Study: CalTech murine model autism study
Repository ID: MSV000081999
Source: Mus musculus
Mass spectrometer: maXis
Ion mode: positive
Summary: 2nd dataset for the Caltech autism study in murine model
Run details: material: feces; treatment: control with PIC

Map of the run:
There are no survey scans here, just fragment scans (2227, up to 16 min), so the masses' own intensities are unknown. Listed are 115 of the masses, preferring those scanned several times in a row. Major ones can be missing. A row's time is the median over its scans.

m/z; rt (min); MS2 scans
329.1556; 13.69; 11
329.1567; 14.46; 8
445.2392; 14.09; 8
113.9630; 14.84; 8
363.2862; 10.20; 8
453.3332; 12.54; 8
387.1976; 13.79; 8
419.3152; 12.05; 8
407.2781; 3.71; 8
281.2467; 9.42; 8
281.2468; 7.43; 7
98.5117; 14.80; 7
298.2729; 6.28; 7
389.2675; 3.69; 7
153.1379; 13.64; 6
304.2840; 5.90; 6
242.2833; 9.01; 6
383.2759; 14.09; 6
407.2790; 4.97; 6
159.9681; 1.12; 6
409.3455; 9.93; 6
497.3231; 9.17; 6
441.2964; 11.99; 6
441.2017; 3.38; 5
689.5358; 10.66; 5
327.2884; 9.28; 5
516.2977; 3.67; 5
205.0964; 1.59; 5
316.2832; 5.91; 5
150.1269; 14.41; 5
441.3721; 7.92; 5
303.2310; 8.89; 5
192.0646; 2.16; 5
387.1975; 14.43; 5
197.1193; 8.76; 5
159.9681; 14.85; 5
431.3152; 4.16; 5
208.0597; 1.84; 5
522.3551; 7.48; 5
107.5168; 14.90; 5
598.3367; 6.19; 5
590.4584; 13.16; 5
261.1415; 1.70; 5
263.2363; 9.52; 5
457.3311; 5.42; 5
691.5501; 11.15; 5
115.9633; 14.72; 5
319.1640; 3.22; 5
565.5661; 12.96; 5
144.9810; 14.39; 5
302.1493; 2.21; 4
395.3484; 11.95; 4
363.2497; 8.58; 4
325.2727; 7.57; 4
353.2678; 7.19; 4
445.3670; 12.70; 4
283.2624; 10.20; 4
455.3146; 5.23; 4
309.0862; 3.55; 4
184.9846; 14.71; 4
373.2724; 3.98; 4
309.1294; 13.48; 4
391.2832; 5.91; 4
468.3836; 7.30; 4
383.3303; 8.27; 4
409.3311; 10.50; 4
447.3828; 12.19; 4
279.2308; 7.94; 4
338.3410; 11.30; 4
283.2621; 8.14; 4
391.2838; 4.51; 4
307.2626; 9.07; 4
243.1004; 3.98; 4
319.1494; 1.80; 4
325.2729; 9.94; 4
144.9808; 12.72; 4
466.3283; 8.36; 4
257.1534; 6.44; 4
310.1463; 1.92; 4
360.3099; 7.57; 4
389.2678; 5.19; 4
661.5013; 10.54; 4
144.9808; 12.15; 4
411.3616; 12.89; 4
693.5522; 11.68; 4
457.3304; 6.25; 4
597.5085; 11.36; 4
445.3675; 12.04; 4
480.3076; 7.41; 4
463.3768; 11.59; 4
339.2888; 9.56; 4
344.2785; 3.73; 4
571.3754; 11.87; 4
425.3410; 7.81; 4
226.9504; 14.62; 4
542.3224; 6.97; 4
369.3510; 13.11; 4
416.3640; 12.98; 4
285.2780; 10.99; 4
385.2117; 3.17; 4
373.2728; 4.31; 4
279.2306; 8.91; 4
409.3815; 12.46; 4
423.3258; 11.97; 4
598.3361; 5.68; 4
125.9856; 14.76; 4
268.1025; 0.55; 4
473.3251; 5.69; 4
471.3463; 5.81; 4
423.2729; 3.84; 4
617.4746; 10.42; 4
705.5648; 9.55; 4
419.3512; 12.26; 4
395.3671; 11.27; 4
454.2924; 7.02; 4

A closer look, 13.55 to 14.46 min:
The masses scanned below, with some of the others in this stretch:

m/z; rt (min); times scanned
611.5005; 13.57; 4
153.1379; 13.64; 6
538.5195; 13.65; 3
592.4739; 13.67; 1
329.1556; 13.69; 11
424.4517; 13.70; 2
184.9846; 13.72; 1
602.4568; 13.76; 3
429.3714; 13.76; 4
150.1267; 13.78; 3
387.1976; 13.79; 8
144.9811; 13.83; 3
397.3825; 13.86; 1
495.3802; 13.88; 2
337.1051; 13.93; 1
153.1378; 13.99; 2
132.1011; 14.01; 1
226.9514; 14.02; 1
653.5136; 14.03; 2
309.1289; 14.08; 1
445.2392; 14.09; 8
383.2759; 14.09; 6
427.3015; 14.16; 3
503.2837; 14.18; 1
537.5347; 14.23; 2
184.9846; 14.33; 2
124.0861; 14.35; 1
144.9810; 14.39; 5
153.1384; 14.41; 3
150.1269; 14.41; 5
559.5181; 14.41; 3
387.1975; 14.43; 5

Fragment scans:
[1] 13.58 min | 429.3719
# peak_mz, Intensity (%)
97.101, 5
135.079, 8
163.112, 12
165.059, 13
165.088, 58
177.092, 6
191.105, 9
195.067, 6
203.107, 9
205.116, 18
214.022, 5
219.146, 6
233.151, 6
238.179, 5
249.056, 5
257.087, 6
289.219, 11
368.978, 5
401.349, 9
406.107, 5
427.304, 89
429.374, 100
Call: Small ions: 163.112 C11H15O+, 97.101 C7H13+.

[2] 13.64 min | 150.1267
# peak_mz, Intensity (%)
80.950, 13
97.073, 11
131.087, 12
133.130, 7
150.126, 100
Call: Ion formula probably C10H16N+. A better scan would help confirm this.

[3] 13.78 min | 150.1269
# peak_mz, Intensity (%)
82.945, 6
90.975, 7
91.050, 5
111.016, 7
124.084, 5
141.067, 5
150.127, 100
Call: Ion formula probably C10H16N+.

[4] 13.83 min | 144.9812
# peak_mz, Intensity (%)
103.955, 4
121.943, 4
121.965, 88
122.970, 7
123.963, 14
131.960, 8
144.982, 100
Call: Likely inorganic or metal-containing ion.

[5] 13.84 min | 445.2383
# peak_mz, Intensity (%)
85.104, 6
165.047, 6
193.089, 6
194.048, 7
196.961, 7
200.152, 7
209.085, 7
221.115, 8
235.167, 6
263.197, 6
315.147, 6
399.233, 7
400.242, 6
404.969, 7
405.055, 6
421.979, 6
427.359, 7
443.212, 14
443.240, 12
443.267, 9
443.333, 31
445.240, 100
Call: Neutral losses: CH2O2 to 399.233.

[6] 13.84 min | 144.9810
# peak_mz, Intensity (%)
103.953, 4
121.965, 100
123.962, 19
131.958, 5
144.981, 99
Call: Likely inorganic or metal-containing ion.

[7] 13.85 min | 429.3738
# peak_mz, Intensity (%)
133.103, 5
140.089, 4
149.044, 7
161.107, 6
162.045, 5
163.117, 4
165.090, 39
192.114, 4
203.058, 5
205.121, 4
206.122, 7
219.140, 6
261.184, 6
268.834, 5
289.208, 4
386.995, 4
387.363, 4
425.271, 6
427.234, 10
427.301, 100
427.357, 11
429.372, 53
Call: Ion formula probably C29H49O2+. A better scan would help confirm this.

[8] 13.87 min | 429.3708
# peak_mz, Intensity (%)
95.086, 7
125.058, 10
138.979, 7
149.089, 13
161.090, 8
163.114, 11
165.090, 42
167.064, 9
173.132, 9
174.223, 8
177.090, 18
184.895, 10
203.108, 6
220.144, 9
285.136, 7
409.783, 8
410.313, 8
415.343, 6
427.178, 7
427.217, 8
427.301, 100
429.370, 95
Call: Ion formula probably C29H49O2+.

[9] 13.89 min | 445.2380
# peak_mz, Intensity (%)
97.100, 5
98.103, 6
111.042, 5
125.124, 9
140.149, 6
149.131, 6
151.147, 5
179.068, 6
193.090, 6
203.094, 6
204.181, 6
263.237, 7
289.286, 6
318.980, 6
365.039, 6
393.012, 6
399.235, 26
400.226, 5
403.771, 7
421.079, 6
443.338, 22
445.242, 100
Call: Small ions: 151.147 C11H19+, 97.100 C7H13+.

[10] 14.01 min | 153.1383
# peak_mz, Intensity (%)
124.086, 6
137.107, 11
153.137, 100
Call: Ion formula probably C9H17N2+. A better scan would help confirm this.
Peak formulas, by exact mass:
- m/z 153.137 C9H17N2+ precursor
- m/z 137.107 C8H13N2+ (loss of CH4)

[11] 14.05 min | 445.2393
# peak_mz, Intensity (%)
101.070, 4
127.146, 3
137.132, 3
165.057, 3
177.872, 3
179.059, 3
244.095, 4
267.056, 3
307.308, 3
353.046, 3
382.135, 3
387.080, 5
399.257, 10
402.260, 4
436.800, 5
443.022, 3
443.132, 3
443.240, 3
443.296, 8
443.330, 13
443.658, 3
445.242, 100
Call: Small ions: 137.132 C10H17+, 101.070 C4H9N2O+.

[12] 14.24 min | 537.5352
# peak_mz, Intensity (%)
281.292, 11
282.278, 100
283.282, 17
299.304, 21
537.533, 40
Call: Tentatively N-[2-(hexadecanoylamino)ethyl]hexadecanamide, CCCCCCCCCCCCCCCC(=O)NCCNC(=O)CCCCCCCCCCCCCCC or a related isomer (C34H68N2O2, [M+H]+). Likely class: Fatty Acyls.
Peak formulas, by exact mass:
- m/z 537.533 C34H69N2O2+ precursor
- m/z 299.304 C18H39N2O+
- m/z 282.278 C18H36NO+
- m/z 281.292 C18H37N2+
Candidates for C34H68N2O2 [M+H]+, with the chance of each:
- N-[2-(hexadecanoylamino)ethyl]hexadecanamide, CCCCCCCCCCCCCCCC(=O)NCCNC(=O)CCCCCCCCCCCCCCC (0.40)
- other (0.60)

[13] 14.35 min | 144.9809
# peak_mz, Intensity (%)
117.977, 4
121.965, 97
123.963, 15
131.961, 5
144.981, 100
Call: Likely inorganic or metal-containing ion.

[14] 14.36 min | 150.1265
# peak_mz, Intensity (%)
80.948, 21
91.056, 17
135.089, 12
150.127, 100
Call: The ion is C10H16N+. A better scan would help confirm this.

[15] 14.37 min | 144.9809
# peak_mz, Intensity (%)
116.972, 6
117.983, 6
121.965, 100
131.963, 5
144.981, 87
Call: Likely inorganic or metal-containing ion.

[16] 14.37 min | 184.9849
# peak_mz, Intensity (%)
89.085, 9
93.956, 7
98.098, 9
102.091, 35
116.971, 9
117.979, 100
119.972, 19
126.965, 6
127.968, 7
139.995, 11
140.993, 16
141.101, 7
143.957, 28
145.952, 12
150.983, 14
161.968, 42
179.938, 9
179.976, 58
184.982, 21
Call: Likely inorganic or metal-containing ion.

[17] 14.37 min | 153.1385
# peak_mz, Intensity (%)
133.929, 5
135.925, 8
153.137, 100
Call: Ion formula probably C9H17N2+. A better scan would help confirm this.

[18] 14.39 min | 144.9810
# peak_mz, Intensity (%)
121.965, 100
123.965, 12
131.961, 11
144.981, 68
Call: Likely inorganic or metal-containing ion.

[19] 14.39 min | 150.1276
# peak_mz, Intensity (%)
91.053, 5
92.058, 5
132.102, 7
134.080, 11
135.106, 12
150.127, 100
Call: Ion formula probably C10H16N+.

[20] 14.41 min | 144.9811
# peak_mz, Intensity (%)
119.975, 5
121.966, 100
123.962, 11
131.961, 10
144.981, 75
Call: Likely inorganic or metal-containing ion.

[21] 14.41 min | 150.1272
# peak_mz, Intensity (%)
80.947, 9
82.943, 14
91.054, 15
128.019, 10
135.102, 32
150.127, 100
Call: The ion is C10H16N+.

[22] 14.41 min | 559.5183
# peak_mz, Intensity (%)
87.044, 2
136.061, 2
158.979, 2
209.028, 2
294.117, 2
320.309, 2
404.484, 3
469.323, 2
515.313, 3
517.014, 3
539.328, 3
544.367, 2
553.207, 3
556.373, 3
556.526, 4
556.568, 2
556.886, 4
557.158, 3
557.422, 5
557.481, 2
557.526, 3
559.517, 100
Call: Ion formula probably C34H68N2NaO2+. Another ion of the same compound would help confirm this.

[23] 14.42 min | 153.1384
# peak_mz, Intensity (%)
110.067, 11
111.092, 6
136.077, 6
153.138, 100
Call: Ion formula probably C9H17N2+.

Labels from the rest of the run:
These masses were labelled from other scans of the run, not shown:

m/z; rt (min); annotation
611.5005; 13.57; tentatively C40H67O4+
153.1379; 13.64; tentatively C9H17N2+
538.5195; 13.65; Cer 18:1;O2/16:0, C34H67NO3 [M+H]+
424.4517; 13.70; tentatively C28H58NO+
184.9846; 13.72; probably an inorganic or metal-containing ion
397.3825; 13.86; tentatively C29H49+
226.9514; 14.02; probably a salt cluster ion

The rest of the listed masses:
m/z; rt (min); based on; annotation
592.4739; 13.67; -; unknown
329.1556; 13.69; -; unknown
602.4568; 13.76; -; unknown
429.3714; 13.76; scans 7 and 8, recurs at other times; tentatively C29H49O2+ (perhaps background, or a peak's tail)
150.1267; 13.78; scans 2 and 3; tentatively C10H16N+
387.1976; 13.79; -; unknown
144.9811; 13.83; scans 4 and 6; probably an inorganic or metal-containing ion
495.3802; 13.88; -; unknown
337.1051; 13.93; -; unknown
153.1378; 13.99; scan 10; tentatively C9H17N2+
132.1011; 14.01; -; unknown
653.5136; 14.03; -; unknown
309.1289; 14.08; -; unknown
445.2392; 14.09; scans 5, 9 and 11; unknown
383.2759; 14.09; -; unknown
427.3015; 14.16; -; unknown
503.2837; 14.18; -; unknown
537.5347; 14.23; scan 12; tentatively N-[2-(hexadecanoylamino)ethyl]hexadecanamide or an isomer, C34H68N2O2 [M+H]+, usually a lab contaminant
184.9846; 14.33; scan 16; probably an inorganic or metal-containing ion
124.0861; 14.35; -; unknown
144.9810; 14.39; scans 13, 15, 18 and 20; probably an inorganic or metal-containing ion
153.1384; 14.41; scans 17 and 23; tentatively C9H17N2+
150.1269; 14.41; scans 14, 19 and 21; probably C10H16N+
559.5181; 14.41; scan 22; tentatively C34H68N2NaO2+
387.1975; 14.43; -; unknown